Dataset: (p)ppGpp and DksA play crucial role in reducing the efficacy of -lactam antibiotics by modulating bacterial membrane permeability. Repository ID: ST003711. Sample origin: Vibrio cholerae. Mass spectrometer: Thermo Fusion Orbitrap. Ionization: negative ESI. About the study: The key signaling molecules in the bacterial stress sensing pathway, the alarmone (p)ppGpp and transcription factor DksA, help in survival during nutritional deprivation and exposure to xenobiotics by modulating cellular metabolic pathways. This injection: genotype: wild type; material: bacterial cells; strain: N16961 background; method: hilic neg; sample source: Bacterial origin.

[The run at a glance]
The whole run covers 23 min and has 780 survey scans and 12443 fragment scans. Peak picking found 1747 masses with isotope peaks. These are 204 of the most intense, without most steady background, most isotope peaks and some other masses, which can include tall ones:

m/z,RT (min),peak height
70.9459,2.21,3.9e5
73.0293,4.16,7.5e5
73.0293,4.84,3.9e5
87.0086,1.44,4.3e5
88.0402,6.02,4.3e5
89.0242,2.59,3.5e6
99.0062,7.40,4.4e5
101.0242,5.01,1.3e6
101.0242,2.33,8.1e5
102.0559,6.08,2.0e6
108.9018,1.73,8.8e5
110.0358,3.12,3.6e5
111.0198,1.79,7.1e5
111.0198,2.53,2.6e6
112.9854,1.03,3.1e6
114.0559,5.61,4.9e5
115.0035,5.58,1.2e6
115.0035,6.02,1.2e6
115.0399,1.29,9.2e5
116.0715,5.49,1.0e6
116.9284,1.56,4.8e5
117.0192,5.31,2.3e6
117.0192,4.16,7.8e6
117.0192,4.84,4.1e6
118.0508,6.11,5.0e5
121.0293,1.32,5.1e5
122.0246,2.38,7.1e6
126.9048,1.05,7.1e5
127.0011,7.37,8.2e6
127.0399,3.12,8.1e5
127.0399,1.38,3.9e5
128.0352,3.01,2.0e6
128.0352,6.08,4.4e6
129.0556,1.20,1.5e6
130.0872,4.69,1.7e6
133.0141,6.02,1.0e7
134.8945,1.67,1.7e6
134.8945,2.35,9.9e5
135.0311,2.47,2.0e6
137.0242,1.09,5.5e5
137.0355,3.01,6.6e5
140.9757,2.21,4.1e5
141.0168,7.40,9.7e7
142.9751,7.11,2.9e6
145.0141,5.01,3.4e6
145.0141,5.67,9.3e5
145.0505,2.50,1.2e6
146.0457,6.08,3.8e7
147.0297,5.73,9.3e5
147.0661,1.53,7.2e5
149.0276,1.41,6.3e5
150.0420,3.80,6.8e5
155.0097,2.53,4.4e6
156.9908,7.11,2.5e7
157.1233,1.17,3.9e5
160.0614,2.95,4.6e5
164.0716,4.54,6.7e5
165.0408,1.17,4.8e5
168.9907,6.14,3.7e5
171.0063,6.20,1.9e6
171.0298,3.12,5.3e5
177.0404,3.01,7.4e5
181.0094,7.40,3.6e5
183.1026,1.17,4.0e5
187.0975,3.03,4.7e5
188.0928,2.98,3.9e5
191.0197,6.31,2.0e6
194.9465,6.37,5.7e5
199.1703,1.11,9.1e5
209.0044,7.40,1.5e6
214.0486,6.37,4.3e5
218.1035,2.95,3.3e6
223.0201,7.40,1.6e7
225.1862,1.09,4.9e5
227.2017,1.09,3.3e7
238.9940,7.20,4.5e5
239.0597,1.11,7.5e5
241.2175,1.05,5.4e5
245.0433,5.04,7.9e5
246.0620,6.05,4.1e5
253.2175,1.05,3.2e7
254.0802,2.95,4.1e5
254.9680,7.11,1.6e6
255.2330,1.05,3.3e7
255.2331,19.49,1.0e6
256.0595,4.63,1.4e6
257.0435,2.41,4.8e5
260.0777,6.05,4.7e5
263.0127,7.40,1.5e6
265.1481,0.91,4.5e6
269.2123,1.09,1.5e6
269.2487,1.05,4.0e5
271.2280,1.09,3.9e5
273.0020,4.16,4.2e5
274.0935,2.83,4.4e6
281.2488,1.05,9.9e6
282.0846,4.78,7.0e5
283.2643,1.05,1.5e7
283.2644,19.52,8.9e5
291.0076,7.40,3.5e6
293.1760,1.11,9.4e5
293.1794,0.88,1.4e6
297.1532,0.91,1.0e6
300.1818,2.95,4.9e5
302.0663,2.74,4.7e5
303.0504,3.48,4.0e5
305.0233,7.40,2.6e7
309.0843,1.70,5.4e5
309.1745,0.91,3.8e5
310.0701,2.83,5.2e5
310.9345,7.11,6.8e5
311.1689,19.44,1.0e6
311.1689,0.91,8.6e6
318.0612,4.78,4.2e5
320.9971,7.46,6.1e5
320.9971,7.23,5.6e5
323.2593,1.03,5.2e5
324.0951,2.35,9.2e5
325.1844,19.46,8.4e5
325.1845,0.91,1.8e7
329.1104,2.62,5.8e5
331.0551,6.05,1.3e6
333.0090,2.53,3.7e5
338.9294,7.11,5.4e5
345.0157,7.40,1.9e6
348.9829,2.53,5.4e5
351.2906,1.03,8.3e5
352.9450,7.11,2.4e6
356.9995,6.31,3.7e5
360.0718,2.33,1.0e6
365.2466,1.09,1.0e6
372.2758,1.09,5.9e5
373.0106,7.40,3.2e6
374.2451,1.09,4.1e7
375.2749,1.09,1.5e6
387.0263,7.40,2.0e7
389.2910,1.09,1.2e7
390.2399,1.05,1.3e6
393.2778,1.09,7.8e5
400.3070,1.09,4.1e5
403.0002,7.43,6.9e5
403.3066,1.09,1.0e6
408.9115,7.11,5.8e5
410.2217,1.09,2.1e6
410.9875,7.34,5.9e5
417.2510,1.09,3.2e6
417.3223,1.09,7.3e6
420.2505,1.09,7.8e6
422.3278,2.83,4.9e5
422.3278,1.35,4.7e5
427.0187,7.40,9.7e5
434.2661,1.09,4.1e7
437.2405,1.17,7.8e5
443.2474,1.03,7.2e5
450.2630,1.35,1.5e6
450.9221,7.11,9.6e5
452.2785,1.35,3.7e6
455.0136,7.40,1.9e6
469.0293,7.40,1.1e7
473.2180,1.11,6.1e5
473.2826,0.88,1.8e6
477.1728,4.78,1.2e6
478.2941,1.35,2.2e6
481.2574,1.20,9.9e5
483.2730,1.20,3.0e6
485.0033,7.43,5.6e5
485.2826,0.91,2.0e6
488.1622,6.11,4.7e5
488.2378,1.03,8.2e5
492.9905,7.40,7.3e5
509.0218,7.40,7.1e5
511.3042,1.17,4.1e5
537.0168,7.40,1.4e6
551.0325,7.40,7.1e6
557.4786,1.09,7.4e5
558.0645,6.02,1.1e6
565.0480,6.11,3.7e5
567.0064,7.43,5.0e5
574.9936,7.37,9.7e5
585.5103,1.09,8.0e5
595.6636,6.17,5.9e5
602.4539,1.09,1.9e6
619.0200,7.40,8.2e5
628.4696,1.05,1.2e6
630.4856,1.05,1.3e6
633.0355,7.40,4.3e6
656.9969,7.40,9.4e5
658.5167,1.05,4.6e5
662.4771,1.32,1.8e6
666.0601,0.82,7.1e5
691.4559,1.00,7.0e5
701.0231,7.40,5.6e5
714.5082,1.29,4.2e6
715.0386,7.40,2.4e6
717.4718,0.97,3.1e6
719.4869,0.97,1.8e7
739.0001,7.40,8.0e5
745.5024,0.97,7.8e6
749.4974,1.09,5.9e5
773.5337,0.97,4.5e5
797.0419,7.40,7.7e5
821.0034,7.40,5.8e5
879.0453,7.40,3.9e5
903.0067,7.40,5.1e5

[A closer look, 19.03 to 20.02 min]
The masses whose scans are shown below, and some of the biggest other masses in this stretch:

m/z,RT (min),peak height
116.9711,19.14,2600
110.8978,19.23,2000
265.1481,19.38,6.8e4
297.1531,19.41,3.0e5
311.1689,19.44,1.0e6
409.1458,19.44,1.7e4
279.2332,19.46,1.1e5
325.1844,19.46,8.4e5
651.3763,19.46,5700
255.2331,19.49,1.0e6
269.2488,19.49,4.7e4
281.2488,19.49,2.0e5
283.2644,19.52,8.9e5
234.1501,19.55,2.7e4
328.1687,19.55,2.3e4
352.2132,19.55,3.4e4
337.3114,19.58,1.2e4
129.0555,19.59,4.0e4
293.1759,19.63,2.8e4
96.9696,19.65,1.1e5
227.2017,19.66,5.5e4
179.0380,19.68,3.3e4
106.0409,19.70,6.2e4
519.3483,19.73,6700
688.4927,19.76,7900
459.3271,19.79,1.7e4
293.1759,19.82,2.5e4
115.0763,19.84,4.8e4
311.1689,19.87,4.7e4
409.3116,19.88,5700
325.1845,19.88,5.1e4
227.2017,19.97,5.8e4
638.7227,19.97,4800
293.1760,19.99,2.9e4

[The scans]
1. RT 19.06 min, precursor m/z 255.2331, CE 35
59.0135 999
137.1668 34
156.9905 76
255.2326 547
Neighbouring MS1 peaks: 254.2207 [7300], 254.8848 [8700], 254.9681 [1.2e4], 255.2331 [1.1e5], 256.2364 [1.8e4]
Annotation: Ion C16H31O2-, likely [M-H]- of C16H32O2; structure open. Likely class: Fatty Acyls.
Peak assignments: 59.0135 C2H3O2- (C14H28 lost); 255.2326 C16H31O2- (precursor)

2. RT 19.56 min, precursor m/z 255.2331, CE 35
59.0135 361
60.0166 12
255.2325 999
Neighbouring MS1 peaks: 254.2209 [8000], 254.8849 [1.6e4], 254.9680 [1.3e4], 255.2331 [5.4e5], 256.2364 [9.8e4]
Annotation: Ion C16H31O2-, likely [M-H]- of C16H32O2; structure open.
Peak assignments: 59.0135 C2H3O2- (C14H28 lost); 255.2325 C16H31O2- (precursor)

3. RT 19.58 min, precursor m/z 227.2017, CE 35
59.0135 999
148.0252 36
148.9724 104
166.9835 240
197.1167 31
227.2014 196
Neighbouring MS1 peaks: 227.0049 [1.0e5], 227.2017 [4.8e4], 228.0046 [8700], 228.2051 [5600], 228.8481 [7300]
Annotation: Ion C14H27O2-, likely [M-H]- of C14H28O2; structure open.
Chance of each structure for C14H28O2 [M-H]-: Dodecyl acetate, CCCCCCCCCCCCOC(C)=O, p=0.11; Myristic acid, CCCCCCCCCCCCCC(=O)O, p=0.10; something else, p=0.79
Peak assignments: 59.0135 C2H3O2- (C12H24 lost); 227.2014 C14H27O2- (precursor)

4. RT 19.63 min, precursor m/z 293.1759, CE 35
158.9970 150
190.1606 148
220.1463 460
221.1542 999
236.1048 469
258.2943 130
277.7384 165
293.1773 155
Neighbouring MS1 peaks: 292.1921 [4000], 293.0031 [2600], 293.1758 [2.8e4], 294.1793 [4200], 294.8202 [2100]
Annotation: Composition C17H25O4-; not identified further.
Peak assignments: 220.1463 C14H20O2-•; 221.1542 C14H21O2- (C3H4O2 lost); 236.1048 C13H16O4-•; 293.1773 C17H25O4- (precursor)

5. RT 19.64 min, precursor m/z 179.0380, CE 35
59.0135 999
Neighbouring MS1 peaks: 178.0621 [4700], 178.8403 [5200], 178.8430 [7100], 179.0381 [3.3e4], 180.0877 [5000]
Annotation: Ion C6H11O4S-, likely [M-H]- of C6H12O4S; structure open. A better scan would help confirm this.
Peak assignments: 59.0135 C2H3O2- (C4H8O2S lost)

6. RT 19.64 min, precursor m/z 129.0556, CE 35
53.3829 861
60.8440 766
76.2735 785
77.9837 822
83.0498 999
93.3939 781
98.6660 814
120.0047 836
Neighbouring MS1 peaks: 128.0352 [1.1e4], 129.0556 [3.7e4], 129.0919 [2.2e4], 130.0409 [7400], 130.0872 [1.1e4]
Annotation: Tentative composition C6H9O3-. Some main peaks are unassigned, so the spectrum may be mixed.

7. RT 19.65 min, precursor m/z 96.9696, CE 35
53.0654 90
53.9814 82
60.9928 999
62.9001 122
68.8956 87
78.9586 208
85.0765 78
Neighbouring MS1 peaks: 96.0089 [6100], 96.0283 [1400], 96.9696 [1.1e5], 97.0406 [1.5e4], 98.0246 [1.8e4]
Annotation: Ion CH2ClO3-, likely [M-H]- of CH3ClO3; structure open. A better scan would help confirm this.
Chance of each structure: chloromethanetriol, OC(O)(O)Cl as [M-H]-, p=0.21; Carbonic acid, O=C(O)O as [M+Cl]-, p=0.13; something else, p=0.66
Peak assignments: 60.9928 CHO3- (HCl lost); 78.9586 CClO2- (H2O lost)

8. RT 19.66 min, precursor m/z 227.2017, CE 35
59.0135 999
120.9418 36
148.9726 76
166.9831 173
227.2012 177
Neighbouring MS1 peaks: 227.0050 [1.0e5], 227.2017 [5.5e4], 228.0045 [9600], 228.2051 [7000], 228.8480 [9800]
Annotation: Ion C14H27O2-, likely [M-H]- of C14H28O2; structure open. Likely class: Fatty Acyls.
Chance of each structure for C14H28O2 [M-H]-: Dodecyl acetate, CCCCCCCCCCCCOC(C)=O, p=0.11; Myristic acid, CCCCCCCCCCCCCC(=O)O, p=0.10; something else, p=0.79
Peak assignments: 59.0135 C2H3O2- (C12H24 lost); 227.2012 C14H27O2- (precursor)

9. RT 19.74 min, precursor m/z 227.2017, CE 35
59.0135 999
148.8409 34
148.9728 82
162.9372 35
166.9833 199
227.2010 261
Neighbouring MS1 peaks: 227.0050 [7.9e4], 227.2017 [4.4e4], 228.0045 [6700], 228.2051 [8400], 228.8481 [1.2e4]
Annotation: Ion C14H27O2-, likely [M-H]- of C14H28O2; structure open.
Chance of each structure for C14H28O2 [M-H]-: Dodecyl acetate, CCCCCCCCCCCCOC(C)=O, p=0.11; Myristic acid, CCCCCCCCCCCCCC(=O)O, p=0.10; something else, p=0.79
Peak assignments: 59.0135 C2H3O2- (C12H24 lost); 227.2010 C14H27O2- (precursor)

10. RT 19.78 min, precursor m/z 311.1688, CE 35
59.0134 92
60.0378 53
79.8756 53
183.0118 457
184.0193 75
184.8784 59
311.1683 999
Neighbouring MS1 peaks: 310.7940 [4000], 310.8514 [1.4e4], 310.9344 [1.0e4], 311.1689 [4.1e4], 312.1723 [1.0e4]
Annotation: Ion C17H27O3S-, likely [M-H]- of C17H28O3S; structure open.
Chance of each structure for C17H28O3S [M-H]-: 4-undecan-3-ylbenzenesulfonic acid, CCCCCCCCC(CC)c1ccc(S(=O)(=O)O)cc1, p=0.13; 4-undecan-6-ylbenzenesulfonic acid, CCCCCC(CCCCC)c1ccc(S(=O)(=O)O)cc1, p=0.11; C11-LAS, CCCCCCC(CCCC)c1ccc(S(=O)(=O)O)cc1, p=0.07; 4-undecan-2-ylbenzenesulfonic acid, CCCCCCCCCC(C)c1ccc(S(=O)(=O)O)cc1, p=0.07; something else, p=0.62
Peak assignments: 59.0134 C2H3O2-; 183.0118 C8H7O3S- (C9H20 lost); 184.0193 C8H8O3S-•; 311.1683 C17H27O3S- (precursor)

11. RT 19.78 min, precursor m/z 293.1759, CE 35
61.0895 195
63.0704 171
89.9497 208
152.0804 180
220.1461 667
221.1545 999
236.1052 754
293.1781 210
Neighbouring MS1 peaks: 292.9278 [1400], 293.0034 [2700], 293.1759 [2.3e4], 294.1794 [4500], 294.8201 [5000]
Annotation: Composition C17H25O4-; not identified further.
Peak assignments: 220.1461 C14H20O2-•; 221.1545 C14H21O2- (C3H4O2 lost); 236.1052 C13H16O4-•; 293.1781 C17H25O4- (precursor)

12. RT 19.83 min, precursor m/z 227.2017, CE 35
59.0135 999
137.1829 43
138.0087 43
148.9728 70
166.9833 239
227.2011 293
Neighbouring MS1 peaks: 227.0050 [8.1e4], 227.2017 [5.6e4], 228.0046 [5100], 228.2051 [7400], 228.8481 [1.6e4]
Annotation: Ion C14H27O2-, likely [M-H]- of C14H28O2; structure open. Likely class: Fatty Acyls.
Chance of each structure for C14H28O2 [M-H]-: Dodecyl acetate, CCCCCCCCCCCCOC(C)=O, p=0.11; Myristic acid, CCCCCCCCCCCCCC(=O)O, p=0.10; something else, p=0.79
Peak assignments: 59.0135 C2H3O2- (C12H24 lost); 227.2011 C14H27O2- (precursor)

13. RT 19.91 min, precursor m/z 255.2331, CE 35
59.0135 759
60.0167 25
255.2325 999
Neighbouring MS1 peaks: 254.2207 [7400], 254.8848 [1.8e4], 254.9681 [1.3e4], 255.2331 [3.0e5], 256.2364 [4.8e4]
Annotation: Ion C16H31O2-, likely [M-H]- of C16H32O2; structure open. Likely class: Fatty Acyls.
Peak assignments: 59.0135 C2H3O2- (C14H28 lost); 255.2325 C16H31O2- (precursor)

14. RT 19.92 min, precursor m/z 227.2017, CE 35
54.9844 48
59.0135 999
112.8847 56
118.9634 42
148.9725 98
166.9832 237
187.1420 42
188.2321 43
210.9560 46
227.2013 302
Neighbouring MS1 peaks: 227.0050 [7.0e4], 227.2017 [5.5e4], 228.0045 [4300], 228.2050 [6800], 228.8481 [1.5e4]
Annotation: Ion C14H27O2-, likely [M-H]- of C14H28O2; structure open.
Chance of each structure for C14H28O2 [M-H]-: Dodecyl acetate, CCCCCCCCCCCCOC(C)=O, p=0.11; Myristic acid, CCCCCCCCCCCCCC(=O)O, p=0.10; something else, p=0.79
Peak assignments: 59.0135 C2H3O2- (C12H24 lost); 227.2013 C14H27O2- (precursor)

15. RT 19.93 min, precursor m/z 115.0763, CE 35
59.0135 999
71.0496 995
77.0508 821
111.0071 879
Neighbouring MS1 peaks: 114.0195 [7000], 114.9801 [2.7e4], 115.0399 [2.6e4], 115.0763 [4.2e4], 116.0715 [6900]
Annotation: Composition C6H11O2-; not identified further.
Peak assignments: 59.0135 C2H3O2- (C4H8 lost); 71.0496 C4H7O- (C2H4O lost)

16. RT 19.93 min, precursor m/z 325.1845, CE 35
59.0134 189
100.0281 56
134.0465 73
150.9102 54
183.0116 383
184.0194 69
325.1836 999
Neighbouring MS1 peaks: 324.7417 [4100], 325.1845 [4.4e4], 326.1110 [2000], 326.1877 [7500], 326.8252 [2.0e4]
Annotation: Ion C18H29O3S-, likely [M-H]- of C18H30O3S; structure open.
Chance of each structure for C18H30O3S [M-H]-: 4-dodecan-3-ylbenzenesulfonic acid, CCCCCCCCCC(CC)c1ccc(S(=O)(=O)O)cc1, p=0.17; 4-dodecan-2-ylbenzenesulfonic acid, CCCCCCCCCCC(C)c1ccc(S(=O)(=O)O)cc1, p=0.11; Dodecylbenzenesulfonic acid, CCCCCCCCCCCCc1ccc(S(=O)(=O)O)cc1, p=0.11; 4-dodecan-4-ylbenzenesulfonic acid, CCCCCCCCC(CCC)c1ccc(S(=O)(=O)O)cc1, p=0.04; 4-dodecan-5-ylbenzenesulfonic acid, CCCCCCCC(CCCC)c1ccc(S(=O)(=O)O)cc1, p=0.03; something else, p=0.54
Peak assignments: 59.0134 C2H3O2-; 183.0116 C8H7O3S- (C10H22 lost); 184.0194 C8H8O3S-•; 325.1836 C18H29O3S- (precursor)

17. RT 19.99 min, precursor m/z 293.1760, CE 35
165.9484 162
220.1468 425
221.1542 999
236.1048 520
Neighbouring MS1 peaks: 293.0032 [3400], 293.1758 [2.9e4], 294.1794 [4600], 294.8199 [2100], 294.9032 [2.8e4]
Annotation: Composition C17H25O4-; not identified further.
Peak assignments: 220.1468 C14H20O2-•; 221.1542 C14H21O2- (C3H4O2 lost); 236.1048 C13H16O4-•

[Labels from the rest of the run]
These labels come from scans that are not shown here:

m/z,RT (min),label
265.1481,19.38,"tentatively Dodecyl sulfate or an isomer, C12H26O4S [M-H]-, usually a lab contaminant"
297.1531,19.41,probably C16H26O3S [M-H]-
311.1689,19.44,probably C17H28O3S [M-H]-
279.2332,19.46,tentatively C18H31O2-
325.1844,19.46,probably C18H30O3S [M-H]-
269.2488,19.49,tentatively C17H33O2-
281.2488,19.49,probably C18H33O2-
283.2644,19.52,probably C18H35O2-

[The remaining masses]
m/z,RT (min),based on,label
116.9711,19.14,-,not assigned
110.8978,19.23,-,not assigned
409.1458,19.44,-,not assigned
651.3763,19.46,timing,probably [2M-H]- of the molecule that gives 325.1844 (C18H30O3S)
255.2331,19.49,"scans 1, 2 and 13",probably C16H32O2 [M-H]-
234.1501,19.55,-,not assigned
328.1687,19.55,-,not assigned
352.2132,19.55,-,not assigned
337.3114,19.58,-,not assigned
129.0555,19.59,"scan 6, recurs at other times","tentatively C6H9O3- (the spectrum may be mixed) (perhaps background, or a peak's tail)"
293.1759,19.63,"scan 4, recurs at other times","C17H25O4- (perhaps background, or a peak's tail)"
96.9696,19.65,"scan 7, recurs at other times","probably CH3ClO3 [M-H]- (perhaps background, or a peak's tail)"
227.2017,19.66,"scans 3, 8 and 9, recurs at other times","probably C14H28O2 [M-H]- (perhaps background, or a peak's tail)"
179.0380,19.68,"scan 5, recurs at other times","probably C6H12O4S [M-H]- (perhaps background, or a peak's tail)"
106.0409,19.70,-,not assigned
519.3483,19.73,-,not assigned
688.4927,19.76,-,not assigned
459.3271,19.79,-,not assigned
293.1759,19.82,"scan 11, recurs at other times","C17H25O4- (perhaps background, or a peak's tail)"
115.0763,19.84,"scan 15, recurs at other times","C6H11O2- (perhaps background, or a peak's tail)"
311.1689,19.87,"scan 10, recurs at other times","probably C17H28O3S [M-H]- (perhaps background, or a peak's tail)"
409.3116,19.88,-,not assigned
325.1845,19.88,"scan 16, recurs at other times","probably C18H30O3S [M-H]- (perhaps background, or a peak's tail)"
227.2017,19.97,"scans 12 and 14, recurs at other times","probably C14H28O2 [M-H]- (perhaps background, or a peak's tail)"
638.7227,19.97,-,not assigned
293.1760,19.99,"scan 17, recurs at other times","C17H25O4- (perhaps background, or a peak's tail)"

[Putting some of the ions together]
- At 19.46 min, 2 masses probably come from one molecule, C18H30O3S: 325.1844 [M-H]- and 651.3763 [2M-H]-.